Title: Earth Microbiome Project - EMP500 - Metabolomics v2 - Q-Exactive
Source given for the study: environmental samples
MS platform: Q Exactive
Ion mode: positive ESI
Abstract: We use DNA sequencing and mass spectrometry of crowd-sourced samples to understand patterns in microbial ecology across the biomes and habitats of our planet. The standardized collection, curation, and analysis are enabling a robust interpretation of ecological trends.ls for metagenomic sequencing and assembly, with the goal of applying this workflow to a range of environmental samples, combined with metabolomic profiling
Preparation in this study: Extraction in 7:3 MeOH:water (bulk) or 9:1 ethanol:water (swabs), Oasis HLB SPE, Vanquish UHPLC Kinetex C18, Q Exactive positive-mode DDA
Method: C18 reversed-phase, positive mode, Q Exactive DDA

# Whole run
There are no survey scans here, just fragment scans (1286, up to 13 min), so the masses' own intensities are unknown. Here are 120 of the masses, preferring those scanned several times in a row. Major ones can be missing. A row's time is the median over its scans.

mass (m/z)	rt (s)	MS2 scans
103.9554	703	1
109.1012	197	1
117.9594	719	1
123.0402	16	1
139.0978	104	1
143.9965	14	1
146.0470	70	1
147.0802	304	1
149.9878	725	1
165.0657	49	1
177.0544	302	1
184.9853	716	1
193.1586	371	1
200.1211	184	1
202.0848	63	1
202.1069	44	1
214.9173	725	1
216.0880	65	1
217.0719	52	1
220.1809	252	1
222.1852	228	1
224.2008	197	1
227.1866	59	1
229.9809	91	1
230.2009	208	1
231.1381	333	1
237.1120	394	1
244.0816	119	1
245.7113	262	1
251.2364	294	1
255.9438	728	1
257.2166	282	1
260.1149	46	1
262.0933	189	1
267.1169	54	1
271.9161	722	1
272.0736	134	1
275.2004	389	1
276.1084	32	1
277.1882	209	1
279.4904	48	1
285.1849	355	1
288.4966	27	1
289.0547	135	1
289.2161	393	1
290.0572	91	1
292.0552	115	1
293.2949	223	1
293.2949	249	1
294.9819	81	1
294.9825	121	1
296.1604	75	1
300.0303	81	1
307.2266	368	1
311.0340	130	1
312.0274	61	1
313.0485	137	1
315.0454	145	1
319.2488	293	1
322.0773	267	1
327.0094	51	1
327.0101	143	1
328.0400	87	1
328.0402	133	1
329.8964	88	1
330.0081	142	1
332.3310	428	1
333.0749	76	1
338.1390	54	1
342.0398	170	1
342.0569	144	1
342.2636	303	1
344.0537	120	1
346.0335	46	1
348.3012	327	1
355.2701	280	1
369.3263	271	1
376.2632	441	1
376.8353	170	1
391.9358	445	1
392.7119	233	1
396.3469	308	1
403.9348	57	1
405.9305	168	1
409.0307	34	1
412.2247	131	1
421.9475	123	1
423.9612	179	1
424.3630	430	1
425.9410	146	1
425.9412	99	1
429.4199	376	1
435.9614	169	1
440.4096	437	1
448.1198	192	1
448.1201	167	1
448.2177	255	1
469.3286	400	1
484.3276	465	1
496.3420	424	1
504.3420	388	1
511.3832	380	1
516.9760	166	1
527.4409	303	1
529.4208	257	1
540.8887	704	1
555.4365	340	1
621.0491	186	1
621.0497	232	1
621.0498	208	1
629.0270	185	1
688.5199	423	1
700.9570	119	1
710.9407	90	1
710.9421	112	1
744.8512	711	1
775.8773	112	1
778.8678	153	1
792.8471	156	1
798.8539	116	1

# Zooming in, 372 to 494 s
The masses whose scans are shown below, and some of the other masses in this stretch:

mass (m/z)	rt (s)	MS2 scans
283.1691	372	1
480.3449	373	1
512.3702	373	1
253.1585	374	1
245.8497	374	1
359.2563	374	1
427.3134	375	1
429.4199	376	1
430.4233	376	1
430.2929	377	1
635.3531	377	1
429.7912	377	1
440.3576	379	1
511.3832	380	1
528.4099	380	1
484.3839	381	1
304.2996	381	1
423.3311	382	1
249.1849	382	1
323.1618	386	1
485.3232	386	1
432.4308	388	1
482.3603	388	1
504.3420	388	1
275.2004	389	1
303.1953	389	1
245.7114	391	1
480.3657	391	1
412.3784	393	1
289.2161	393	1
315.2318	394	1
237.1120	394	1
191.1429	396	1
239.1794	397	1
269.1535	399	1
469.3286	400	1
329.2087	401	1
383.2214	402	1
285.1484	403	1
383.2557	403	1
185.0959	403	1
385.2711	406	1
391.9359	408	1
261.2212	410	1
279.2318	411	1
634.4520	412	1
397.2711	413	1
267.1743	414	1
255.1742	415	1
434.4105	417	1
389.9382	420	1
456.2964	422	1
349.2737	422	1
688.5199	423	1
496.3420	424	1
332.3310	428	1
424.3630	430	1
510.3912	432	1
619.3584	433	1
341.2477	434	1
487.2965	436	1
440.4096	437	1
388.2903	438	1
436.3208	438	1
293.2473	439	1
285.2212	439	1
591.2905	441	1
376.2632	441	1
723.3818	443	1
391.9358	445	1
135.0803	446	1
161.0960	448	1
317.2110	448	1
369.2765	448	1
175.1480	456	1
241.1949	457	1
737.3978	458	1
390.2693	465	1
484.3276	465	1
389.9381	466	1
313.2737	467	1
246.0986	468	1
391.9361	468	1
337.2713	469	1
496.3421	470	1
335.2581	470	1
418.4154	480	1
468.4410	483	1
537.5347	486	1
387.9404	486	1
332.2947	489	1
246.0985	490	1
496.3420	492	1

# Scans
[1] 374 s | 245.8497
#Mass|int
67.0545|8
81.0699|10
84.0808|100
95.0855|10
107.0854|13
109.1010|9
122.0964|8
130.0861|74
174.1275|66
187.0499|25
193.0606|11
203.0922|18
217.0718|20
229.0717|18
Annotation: No formula scored well. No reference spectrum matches.

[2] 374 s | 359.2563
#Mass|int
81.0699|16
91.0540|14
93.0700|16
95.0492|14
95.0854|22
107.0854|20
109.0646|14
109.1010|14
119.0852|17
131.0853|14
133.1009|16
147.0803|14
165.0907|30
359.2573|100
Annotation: Likely formula C23H34O3 ([M+H]+, ion C23H35O3+). Confidence 0.85.
Peak assignments:
  m/z 359.2573 C23H35O3+ (precursor)
  m/z 165.0907 C10H13O2+
  m/z 147.0803 C10H11O+
  m/z 133.1009 C10H13+
  m/z 131.0853 C10H11+
  m/z 119.0852 C9H11+
  m/z 109.1010 C8H13+
  m/z 109.0646 C7H9O+
  m/z 107.0854 C8H11+
  m/z 95.0854 C7H11+
  m/z 95.0492 C6H7O+
  m/z 93.0700 C7H9+
  m/z 91.0540 C7H7+
  m/z 81.0699 C6H9+

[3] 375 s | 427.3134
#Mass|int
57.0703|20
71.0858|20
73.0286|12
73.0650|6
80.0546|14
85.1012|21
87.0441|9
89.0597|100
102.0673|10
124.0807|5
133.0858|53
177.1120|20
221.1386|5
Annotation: Small ions: 133.0858 C6H13O3+, 89.0597 C4H9O2+, 87.0441 C4H7O2+, 85.1012 C6H13+, 73.0650 C4H9O+, 73.0286 C3H5O2+, 71.0858 C5H11+, 57.0703 C4H9+. Often a marker: 133.0858 (polyethylene glycol unit), 89.0597 (polyethylene glycol unit); isomers are possible. No formula scored well. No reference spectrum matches.

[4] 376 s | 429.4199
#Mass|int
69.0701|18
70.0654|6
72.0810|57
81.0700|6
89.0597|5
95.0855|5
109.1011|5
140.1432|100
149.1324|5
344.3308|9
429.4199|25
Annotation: Likely CC(C)=CCNCCCCN(CC=C(C)C)CC1C(C)=CCC2C(C)(C)CCCC12C (C29H52N2, [M+H]+). Confidence 0.70.
Peak assignments:
  m/z 429.4199 C29H53N2+ (precursor)
  m/z 344.3308 C24H42N+
  m/z 149.1324 C11H17+
  m/z 140.1432 C9H18N+
  m/z 109.1011 C8H13+
  m/z 95.0855 C7H11+
  m/z 81.0700 C6H9+
  m/z 72.0810 C4H10N+
  m/z 70.0654 C4H8N+
  m/z 69.0701 C5H9+
Ranked candidates for C29H52N2 [M+H]+:
  CC(C)=CCNCCCCN(CC=C(C)C)CC1C(C)=CCC2C(C)(C)CCCC12C 70%
  other 30%

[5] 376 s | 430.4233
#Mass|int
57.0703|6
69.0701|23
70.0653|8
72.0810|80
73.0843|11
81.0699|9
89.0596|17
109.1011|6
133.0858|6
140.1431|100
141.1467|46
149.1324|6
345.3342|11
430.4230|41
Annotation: Tentatively CC(C)=CCNCCCCN(CC=C(C)C)CC1C(C)=CCC2C(C)(C)CCCC12C (C29H52N2, [M+H]+). What was isolated is the M+1 isotope of that ion. Confidence 0.64.

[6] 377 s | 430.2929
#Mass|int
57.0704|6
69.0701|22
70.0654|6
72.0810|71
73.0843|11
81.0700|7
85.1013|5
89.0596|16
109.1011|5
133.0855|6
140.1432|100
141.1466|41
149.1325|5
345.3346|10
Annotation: Small ions: 140.1432 C9H18N+, 133.0855 C6H13O3+, 109.1011 C8H13+, 89.0596 C4H9O2+, 85.1013 C6H13+, 81.0700 C6H9+, 72.0810 C4H10N+, 70.0654 C4H8N+, 69.0701 C5H9+. Often a marker: 89.0596 (polyethylene glycol unit); isomers are possible. No formula scored well. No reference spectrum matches.

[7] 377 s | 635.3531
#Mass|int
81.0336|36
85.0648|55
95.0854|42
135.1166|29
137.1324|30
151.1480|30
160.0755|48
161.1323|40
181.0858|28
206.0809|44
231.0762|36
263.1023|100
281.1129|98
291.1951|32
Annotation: Best ion formula, uncertain: C33H51N2O10+. Confidence 0.89.
Peak assignments:
  m/z 291.1951 C18H27O3+
  m/z 281.1129 C13H17N2O5+
  m/z 263.1023 C13H15N2O4+
  m/z 231.0762 C12H11N2O3+
  m/z 206.0809 C11H12NO3+
  m/z 181.0858 C10H13O3+
  m/z 161.1323 C12H17+
  m/z 160.0755 C10H10NO+
  m/z 151.1480 C11H19+
  m/z 137.1324 C10H17+
  m/z 135.1166 C10H15+
  m/z 95.0854 C7H11+
  m/z 85.0648 C5H9O+
  m/z 81.0336 C5H5O+

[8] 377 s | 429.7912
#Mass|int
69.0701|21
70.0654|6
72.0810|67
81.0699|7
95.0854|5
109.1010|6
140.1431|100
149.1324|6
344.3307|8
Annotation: Small ions: 149.1324 C11H17+, 140.1431 C9H18N+, 109.1010 C8H13+, 81.0699 C6H9+, 72.0810 C4H10N+, 70.0654 C4H8N+, 69.0701 C5H9+. No formula scored well. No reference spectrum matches.

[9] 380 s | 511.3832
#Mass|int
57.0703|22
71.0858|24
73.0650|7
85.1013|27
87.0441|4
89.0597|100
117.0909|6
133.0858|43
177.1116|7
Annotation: Tentatively CCCCCCCCCCOCCOCCOCCOCCOCCOCCOCCOCCO or a related isomer (C26H54O9, [M+H]+). Confidence 0.62.
Peak assignments:
  m/z 177.1116 C8H17O4+
  m/z 133.0858 C6H13O3+
  m/z 117.0909 C6H13O2+
  m/z 89.0597 C4H9O2+
  m/z 87.0441 C4H7O2+
  m/z 85.1013 C6H13+
  m/z 73.0650 C4H9O+
  m/z 71.0858 C5H11+
  m/z 57.0703 C4H9+

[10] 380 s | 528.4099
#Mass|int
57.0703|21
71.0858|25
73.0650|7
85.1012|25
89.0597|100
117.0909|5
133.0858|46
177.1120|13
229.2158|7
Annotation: Comes out with scan 9, and together they fit one molecule, C26H54O9, as [M+H]+ there and [M+NH4]+ here. Likely CCCCCCCCCCOCCOCCOCCOCCOCCOCCOCCOCCO or a close isomer (C26H54O9, [M+NH4]+). Confidence 0.71.
Peak assignments:
  m/z 229.2158 C14H29O2+
  m/z 177.1120 C8H17O4+
  m/z 133.0858 C6H13O3+
  m/z 117.0909 C6H13O2+
  m/z 89.0597 C4H9O2+
  m/z 85.1012 C6H13+
  m/z 73.0650 C4H9O+
  m/z 71.0858 C5H11+
  m/z 57.0703 C4H9+

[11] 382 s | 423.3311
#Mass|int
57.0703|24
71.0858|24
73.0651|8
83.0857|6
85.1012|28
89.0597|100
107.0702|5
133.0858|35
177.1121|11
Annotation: Tentatively CCCCCCCCCCOCCOCCOCCOCCOCCOCCO or a related isomer (C22H46O7, [M+H]+). Confidence 0.60.
Peak assignments:
  m/z 177.1121 C8H17O4+
  m/z 133.0858 C6H13O3+
  m/z 107.0702 C4H11O3+
  m/z 89.0597 C4H9O2+
  m/z 85.1012 C6H13+
  m/z 83.0857 C6H11+
  m/z 73.0651 C4H9O+
  m/z 71.0858 C5H11+
  m/z 57.0703 C4H9+

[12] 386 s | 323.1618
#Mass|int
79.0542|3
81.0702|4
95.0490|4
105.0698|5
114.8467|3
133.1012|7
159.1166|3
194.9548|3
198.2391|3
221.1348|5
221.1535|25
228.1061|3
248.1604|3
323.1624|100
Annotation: Small ions: 159.1166 C12H15+, 133.1012 C10H13+, 105.0698 C8H9+, 95.0490 C6H7O+, 81.0702 C6H9+, 79.0542 C6H7+. Ranked ion formulas (unconfirmed): C14H28O6P+ 0.36. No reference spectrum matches.

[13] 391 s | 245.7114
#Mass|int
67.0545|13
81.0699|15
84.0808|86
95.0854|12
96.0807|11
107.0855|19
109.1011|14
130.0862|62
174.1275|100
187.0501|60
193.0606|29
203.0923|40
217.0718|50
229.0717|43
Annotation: No formula scored well. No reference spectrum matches.

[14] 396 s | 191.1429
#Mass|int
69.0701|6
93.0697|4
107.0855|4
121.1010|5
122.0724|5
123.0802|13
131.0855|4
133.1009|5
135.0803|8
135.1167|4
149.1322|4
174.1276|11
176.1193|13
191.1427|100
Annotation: Likely formula C13H18O ([M+H]+, ion C13H19O+). Confidence 0.71.
Peak assignments:
  m/z 191.1427 C13H19O+ (precursor)
  m/z 176.1193 C12H16O+•
  m/z 149.1322 C11H17+
  m/z 135.1167 C10H15+
  m/z 135.0803 C9H11O+
  m/z 133.1009 C10H13+
  m/z 131.0855 C10H11+
  m/z 123.0802 C8H11O+
  m/z 122.0724 C8H10O+•
  m/z 121.1010 C9H13+
  m/z 107.0855 C8H11+
  m/z 93.0697 C7H9+
  m/z 69.0701 C5H9+
Ranked candidates for C13H18O [M+H]+:
  4-[(E)-but-2-enylidene]-3,5,5-trimethylcyclohex-2-en-1-one, CC=CC=C1C(C)=CC(=O)CC1(C)C 11%
  other 89%

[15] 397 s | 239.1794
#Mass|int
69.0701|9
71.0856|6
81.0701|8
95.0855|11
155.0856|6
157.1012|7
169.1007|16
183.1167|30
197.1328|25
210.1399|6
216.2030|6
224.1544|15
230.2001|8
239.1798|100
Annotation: Best ion formula, uncertain: C18H23+. Confidence 0.77.
Peak assignments:
  m/z 239.1798 C18H23+ (precursor)
  m/z 210.1399 C16H18+•
  m/z 197.1328 C15H17+
  m/z 183.1167 C14H15+
  m/z 169.1007 C13H13+
  m/z 157.1012 C12H13+
  m/z 155.0856 C12H11+
  m/z 95.0855 C7H11+
  m/z 81.0701 C6H9+
  m/z 71.0856 C5H11+
  m/z 69.0701 C5H9+

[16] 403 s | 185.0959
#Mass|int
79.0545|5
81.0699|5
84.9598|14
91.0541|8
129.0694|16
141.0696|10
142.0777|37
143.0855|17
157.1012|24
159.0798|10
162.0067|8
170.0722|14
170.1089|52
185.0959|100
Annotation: The ion is C13H13O+. Confidence 0.95.
Peak assignments:
  m/z 185.0959 C13H13O+ (precursor)
  m/z 170.0722 C12H10O+•
  m/z 159.0798 C11H11O+
  m/z 157.1012 C12H13+
  m/z 143.0855 C11H11+
  m/z 142.0777 C11H10+•
  m/z 141.0696 C11H9+
  m/z 129.0694 C10H9+
  m/z 91.0541 C7H7+
  m/z 81.0699 C6H9+
  m/z 79.0545 C6H7+

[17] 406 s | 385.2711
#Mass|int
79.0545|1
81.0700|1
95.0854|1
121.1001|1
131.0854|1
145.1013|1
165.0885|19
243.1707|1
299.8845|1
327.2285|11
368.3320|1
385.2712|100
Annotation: Best ion formula, uncertain: C23H38NaO3+. Confidence 0.60.
Peak assignments:
  m/z 385.2712 C23H38NaO3+ (precursor)
  m/z 327.2285 C20H32NaO2+
  m/z 243.1707 C15H24NaO+
  m/z 165.0885 C8H14NaO2+
  m/z 145.1013 C11H13+
  m/z 131.0854 C10H11+
  m/z 121.1001 C9H13+
  m/z 95.0854 C7H11+
  m/z 81.0700 C6H9+
  m/z 79.0545 C6H7+
Ranked candidates for C23H38O3 [M+Na]+:
  Cc1c(C)c2c(c(C)c1O)CCC(C)(CCCCCCCCCCO)O2 34%
  other 66%

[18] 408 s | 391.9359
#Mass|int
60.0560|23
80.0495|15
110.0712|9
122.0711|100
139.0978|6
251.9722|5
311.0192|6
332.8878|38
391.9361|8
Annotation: Small ions: 139.0978 C6H11N4+, 122.0711 C6H8N3+, 110.0712 C5H8N3+, 80.0495 C5H6N+. No formula scored well. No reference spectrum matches.

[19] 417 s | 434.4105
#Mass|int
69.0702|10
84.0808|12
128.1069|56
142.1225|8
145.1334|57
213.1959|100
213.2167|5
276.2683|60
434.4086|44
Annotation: Best ion formula, uncertain: C27H52N3O+. Confidence 0.70.
Peak assignments:
  m/z 434.4086 C27H52N3O+ (precursor)
  m/z 276.2683 C19H34N+
  m/z 213.1959 C12H25N2O+
  m/z 145.1334 C7H17N2O+
  m/z 142.1225 C8H16NO+
  m/z 128.1069 C7H14NO+
  m/z 84.0808 C5H10N+
  m/z 69.0702 C5H9+

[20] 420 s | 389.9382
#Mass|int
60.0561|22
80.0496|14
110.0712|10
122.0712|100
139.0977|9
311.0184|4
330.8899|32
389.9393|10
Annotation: Small ions: 139.0977 C6H11N4+, 122.0712 C6H8N3+, 110.0712 C5H8N3+, 80.0496 C5H6N+. No formula scored well. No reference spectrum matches.

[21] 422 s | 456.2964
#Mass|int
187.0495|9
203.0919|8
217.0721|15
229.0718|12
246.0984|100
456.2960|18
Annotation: No formula scored well. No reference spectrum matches.

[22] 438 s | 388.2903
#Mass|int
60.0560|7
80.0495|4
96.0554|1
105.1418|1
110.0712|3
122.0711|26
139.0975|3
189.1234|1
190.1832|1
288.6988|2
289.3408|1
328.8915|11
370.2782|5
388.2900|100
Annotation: Small ions: 139.0975 C6H11N4+, 122.0711 C6H8N3+, 110.0712 C5H8N3+, 80.0495 C5H6N+. No formula scored well. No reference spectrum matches.

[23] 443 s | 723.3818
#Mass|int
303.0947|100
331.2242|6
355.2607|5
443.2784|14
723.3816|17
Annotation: Tentatively COC(=O)NCC=Cc1nc(CCC=CC(=O)OC2CC3CC(=O)OC(C=CCC(C)C)CC4CCC(C)C(CC(OC)CC(C2)O3)O4)co1 or a related isomer (C38H56N2O10, [M+Na]+). Confidence 0.52.
Peak assignments:
  m/z 723.3816 C38H56N2NaO10+ (precursor)
  m/z 443.2784 C27H39O5+
  m/z 355.2607 C22H36NaO2+
  m/z 331.2242 C19H32NaO3+
  m/z 303.0947 C13H16N2NaO5+
Ranked candidates for C38H56N2O10 [M+Na]+:
  COC(=O)NCC=Cc1nc(CCC=CC(=O)OC2CC3CC(=O)OC(C=CCC(C)C)CC4CCC(C)C(CC(OC)CC(C2)O3)O4)co1 38%
  COC(=O)NCC=Cc1nc(CCC=CC(=O)OC2CC3CC(=O)OCC(C=CCC(C)C)CC4CCCC(CC(OC)CC(C2)O3)O4)co1 14%
  CCC(C)C=CC1CC2CCC(C)C(CC(OC)CC3CC(OC(=O)C=CCCc4coc(C=CCNC(=O)OC)n4)CC(CC(=O)O1)O3)O2 7%
  other 41%

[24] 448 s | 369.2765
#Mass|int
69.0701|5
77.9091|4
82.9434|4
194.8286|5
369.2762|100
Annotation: The ion is C23H38NaO2+. This ion alone may not settle the call.

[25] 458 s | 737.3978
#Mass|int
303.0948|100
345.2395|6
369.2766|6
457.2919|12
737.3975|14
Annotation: Ranked ion formulas (unconfirmed): C39H58N2NaO10+ 0.34. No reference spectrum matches.

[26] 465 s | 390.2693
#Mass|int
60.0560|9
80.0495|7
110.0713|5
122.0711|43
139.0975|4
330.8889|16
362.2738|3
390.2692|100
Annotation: Small ions: 139.0975 C6H11N4+, 122.0711 C6H8N3+, 110.0713 C5H8N3+, 80.0495 C5H6N+. No formula scored well. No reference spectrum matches.

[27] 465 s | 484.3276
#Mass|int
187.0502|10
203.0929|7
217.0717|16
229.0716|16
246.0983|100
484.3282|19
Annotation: No formula scored well. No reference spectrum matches.

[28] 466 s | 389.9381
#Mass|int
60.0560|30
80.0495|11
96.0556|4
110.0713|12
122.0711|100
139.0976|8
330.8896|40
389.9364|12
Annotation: Small ions: 139.0976 C6H11N4+, 122.0711 C6H8N3+, 110.0713 C5H8N3+, 80.0495 C5H6N+. No formula scored well. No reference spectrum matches.

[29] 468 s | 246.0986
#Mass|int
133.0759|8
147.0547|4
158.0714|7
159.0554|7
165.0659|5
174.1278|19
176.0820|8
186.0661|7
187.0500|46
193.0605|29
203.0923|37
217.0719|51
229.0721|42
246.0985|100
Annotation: The ion is C11H12N5O2+. Confidence 1.00.
Peak assignments:
  m/z 246.0985 C11H12N5O2+ (precursor)
  m/z 229.0721 C11H9N4O2+
  m/z 217.0719 C10H9N4O2+
  m/z 203.0923 C10H11N4O+
  m/z 187.0500 C10H7N2O2+
  m/z 186.0661 C10H8N3O+
  m/z 176.0820 C9H10N3O+
  m/z 165.0659 C8H9N2O2+
  m/z 159.0554 C9H7N2O+
  m/z 158.0714 C9H8N3+
  m/z 147.0547 C8H7N2O+
  m/z 133.0759 C8H9N2+

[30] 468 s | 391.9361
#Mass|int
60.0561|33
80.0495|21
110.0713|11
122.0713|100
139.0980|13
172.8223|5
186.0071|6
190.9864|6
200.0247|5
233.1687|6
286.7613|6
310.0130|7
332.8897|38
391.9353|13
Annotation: Small ions: 139.0980 C6H11N4+, 122.0713 C6H8N3+, 110.0713 C5H8N3+, 80.0495 C5H6N+. No formula scored well. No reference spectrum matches.

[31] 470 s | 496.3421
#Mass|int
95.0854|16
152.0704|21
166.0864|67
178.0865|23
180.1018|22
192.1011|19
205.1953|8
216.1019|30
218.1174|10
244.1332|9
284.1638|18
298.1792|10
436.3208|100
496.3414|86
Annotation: The ion is C31H46NO4+. Confidence 0.99.
Peak assignments:
  m/z 496.3414 C31H46NO4+ (precursor)
  m/z 436.3208 C29H42NO2+
  m/z 298.1792 C19H24NO2+
  m/z 284.1638 C18H22NO2+
  m/z 244.1332 C15H18NO2+
  m/z 218.1174 C13H16NO2+
  m/z 216.1019 C13H14NO2+
  m/z 205.1953 C15H25+
  m/z 192.1011 C11H14NO2+
  m/z 180.1018 C10H14NO2+
  m/z 178.0865 C10H12NO2+
  m/z 166.0864 C9H12NO2+
  m/z 152.0704 C8H10NO2+
  m/z 95.0854 C7H11+

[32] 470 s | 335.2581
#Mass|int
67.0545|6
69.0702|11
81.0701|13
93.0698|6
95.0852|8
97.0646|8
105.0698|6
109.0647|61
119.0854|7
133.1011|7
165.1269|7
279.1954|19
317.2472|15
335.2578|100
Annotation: The ion is C21H35O3+. Confidence 1.00.
Peak assignments:
  m/z 335.2578 C21H35O3+ (precursor)
  m/z 317.2472 C21H33O2+
  m/z 279.1954 C17H27O3+
  m/z 165.1269 C11H17O+
  m/z 133.1011 C10H13+
  m/z 119.0854 C9H11+
  m/z 109.0647 C7H9O+
  m/z 105.0698 C8H9+
  m/z 97.0646 C6H9O+
  m/z 95.0852 C7H11+
  m/z 93.0698 C7H9+
  m/z 81.0701 C6H9+
  m/z 69.0702 C5H9+
  m/z 67.0545 C5H7+

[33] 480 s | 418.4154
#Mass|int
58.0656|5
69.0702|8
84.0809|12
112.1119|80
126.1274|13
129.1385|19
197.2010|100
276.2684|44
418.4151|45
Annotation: Likely formula C27H51N3 ([M+H]+, ion C27H52N3+). Confidence 0.96.
Peak assignments:
  m/z 418.4151 C27H52N3+ (precursor)
  m/z 276.2684 C19H34N+
  m/z 197.2010 C12H25N2+
  m/z 129.1385 C7H17N2+
  m/z 126.1274 C8H16N+
  m/z 112.1119 C7H14N+
  m/z 84.0809 C5H10N+
  m/z 69.0702 C5H9+
  m/z 58.0656 C3H8N+

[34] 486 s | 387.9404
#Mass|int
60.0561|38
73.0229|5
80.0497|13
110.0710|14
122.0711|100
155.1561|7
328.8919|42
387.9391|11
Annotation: Likely formula C11H11Br2N5O ([M+H]+, ion C11H12Br2N5O+). Confidence 0.98.
Peak assignments:
  m/z 387.9391 C11H12Br2N5O+ (precursor)
  m/z 328.8919 C10H7Br2N2O+
  m/z 122.0711 C6H8N3+
  m/z 110.0710 C5H8N3+
  m/z 80.0497 C5H6N+
Ranked candidates for C11H11Br2N5O [M+H]+:
  NC1=NC2C(=CCCNC(=O)c3cc(Br)c(Br)n32)N1 22%
  Dibromophakellin - CASMI2016 Category 1 - Challenge 6, NC1=NC2n3c(cc(Br)c3Br)C(=O)N3CCCC23N1 21%
  Oroidin - CASMI2016 Category 1 - Challenge 7, Nc1nc(C=CCNC(=O)c2cc(Br)c(Br)[nH]2)c[nH]1 6%
  other 51%

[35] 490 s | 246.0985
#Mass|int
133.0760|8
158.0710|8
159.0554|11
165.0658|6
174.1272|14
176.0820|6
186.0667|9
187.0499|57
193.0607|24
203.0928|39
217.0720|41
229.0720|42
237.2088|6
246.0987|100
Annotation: Tentatively N=C1NC(=O)C(=C2CCNC(=O)c3[nH]ccc32)N1 or a related isomer (C11H11N5O2, [M+H]+). Confidence 0.51.
Peak assignments:
  m/z 246.0987 C11H12N5O2+ (precursor)
  m/z 229.0720 C11H9N4O2+
  m/z 217.0720 C10H9N4O2+
  m/z 203.0928 C10H11N4O+
  m/z 187.0499 C10H7N2O2+
  m/z 186.0667 C10H8N3O+
  m/z 176.0820 C9H10N3O+
  m/z 165.0658 C8H9N2O2+
  m/z 159.0554 C9H7N2O+
  m/z 158.0710 C9H8N3+
  m/z 133.0760 C8H9N2+
Ranked candidates for C11H11N5O2 [M+H]+:
  N=C1NC(=O)C(=C2CCNC(=O)c3[nH]ccc32)N1 35%
  NC1=NC(=C2CNC(=O)c3[nH]ccc3C2)C(=O)N1 6%
  other 59%

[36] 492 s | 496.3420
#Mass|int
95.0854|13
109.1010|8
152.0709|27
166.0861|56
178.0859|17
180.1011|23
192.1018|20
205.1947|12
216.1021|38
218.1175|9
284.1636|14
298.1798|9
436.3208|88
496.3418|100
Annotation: The ion is C31H46NO4+. Confidence 0.99.
Peak assignments:
  m/z 496.3418 C31H46NO4+ (precursor)
  m/z 436.3208 C29H42NO2+
  m/z 298.1798 C19H24NO2+
  m/z 284.1636 C18H22NO2+
  m/z 218.1175 C13H16NO2+
  m/z 216.1021 C13H14NO2+
  m/z 205.1947 C15H25+
  m/z 192.1018 C11H14NO2+
  m/z 180.1011 C10H14NO2+
  m/z 178.0859 C10H12NO2+
  m/z 166.0861 C9H12NO2+
  m/z 152.0709 C8H10NO2+
  m/z 109.1010 C8H13+
  m/z 95.0854 C7H11+

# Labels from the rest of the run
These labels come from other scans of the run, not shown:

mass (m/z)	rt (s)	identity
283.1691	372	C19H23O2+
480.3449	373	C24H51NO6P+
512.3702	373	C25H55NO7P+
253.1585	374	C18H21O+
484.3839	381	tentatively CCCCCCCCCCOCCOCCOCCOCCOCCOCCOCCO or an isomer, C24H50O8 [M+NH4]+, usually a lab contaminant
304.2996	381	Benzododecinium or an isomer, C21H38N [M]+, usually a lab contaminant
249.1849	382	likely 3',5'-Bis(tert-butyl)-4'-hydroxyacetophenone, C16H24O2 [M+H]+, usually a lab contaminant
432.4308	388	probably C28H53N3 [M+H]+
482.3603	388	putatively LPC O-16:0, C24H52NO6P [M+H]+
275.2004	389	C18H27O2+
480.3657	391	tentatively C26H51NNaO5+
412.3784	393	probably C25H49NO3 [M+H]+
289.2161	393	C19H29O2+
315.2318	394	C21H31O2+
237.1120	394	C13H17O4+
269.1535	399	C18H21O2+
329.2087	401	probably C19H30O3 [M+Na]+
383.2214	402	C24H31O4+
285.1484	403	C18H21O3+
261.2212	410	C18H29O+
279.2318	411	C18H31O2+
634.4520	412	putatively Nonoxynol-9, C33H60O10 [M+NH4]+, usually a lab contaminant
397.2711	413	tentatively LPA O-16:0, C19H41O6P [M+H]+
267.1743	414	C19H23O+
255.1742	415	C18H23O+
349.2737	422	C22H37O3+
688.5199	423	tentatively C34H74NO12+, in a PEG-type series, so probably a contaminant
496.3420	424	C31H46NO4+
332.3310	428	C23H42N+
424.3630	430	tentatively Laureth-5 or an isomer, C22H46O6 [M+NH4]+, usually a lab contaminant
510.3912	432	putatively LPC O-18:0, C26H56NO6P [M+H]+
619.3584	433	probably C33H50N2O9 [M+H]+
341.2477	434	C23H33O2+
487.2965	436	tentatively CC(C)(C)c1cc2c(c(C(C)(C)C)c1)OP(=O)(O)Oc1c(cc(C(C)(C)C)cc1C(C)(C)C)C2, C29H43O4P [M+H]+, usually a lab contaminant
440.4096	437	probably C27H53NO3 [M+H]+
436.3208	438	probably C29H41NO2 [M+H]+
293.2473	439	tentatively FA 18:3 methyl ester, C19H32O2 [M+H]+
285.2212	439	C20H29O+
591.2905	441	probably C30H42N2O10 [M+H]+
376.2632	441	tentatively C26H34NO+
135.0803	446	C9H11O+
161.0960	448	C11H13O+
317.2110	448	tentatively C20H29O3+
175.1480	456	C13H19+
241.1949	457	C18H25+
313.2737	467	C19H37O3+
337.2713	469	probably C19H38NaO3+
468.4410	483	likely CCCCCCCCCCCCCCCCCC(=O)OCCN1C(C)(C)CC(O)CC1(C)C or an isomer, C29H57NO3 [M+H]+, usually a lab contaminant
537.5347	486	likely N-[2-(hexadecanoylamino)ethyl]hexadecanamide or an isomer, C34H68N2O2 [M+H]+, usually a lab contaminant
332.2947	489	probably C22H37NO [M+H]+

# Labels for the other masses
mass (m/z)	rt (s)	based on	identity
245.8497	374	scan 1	unlabelled
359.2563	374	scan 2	probably C23H34O3 [M+H]+
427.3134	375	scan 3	unlabelled
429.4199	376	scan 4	likely CC(C)=CCNCCCCN(CC=C(C)C)CC1C(C)=CCC2C(C)(C)CCCC12C, C29H52N2 [M+H]+
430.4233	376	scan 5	perhaps an isotope peak of C29H53N2+
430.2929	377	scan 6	unlabelled
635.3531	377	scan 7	tentatively C33H51N2O10+
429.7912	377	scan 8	unlabelled
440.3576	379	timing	probably [M+NH4]+ of the molecule that gives 423.3311 (tentatively CCCCCCCCCCOCCOCCOCCOCCOCCOCCO or an isomer), usually a lab contaminant
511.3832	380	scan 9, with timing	probably [M+H]+ of the molecule that gives 528.4099 (likely CCCCCCCCCCOCCOCCOCCOCCOCCOCCOCCOCCO or an isomer), usually a lab contaminant
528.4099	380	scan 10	likely CCCCCCCCCCOCCOCCOCCOCCOCCOCCOCCOCCO or an isomer, C26H54O9 [M+NH4]+, usually a lab contaminant
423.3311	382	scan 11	tentatively CCCCCCCCCCOCCOCCOCCOCCOCCOCCO or an isomer, C22H46O7 [M+H]+, usually a lab contaminant
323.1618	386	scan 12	unlabelled
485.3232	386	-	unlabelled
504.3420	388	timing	probably [M+Na]+ of the molecule that gives 482.3603 (putatively LPC O-16:0)
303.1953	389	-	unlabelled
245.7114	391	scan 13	unlabelled
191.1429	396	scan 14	probably C13H18O [M+H]+
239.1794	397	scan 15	tentatively C18H23+
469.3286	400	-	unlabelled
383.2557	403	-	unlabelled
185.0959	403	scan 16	C13H13O+
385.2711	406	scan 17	tentatively C23H38NaO3+
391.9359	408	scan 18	unlabelled
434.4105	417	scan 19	tentatively C27H52N3O+
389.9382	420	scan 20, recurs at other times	unlabelled (perhaps background, or a peak's tail)
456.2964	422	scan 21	unlabelled
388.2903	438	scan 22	unlabelled
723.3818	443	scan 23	tentatively COC(=O)NCC=Cc1nc(CCC=CC(=O)OC2CC3CC(=O)OC(C=CCC(C)C)CC4CCC(C)C(CC(OC)CC(C2)O3)O4)co1 or an isomer, C38H56N2O10 [M+Na]+
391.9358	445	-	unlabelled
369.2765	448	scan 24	probably C23H38NaO2+
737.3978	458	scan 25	unlabelled
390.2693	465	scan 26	unlabelled
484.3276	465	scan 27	unlabelled
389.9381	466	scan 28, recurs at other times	unlabelled (perhaps background, or a peak's tail)
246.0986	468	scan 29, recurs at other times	C11H12N5O2+ (perhaps background, or a peak's tail)
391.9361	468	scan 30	unlabelled
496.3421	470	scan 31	C31H46NO4+
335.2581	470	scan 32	C21H35O3+
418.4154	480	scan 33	probably C27H51N3 [M+H]+
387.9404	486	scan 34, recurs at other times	probably C11H11Br2N5O [M+H]+ (perhaps background, or a peak's tail)
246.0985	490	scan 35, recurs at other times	tentatively N=C1NC(=O)C(=C2CCNC(=O)c3[nH]ccc32)N1 or an isomer, C11H11N5O2 [M+H]+ (perhaps background, or a peak's tail)
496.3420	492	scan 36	C31H46NO4+

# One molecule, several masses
- At 380 s, 2 masses probably come from one molecule, likely CCCCCCCCCCOCCOCCOCCOCCOCCOCCOCCOCCO or an isomer (C26H54O9), usually a lab contaminant: 528.4099 [M+NH4]+ and 511.3832 [M+H]+.
- At 382 s, 2 masses probably come from one molecule, tentatively CCCCCCCCCCOCCOCCOCCOCCOCCOCCO or an isomer (C22H46O7), usually a lab contaminant: 423.3311 [M+H]+ and 440.3576 [M+NH4]+.
- At 388 s, 2 masses probably come from one molecule, putatively LPC O-16:0 (C24H52NO6P): 482.3603 [M+H]+ and 504.3420 [M+Na]+.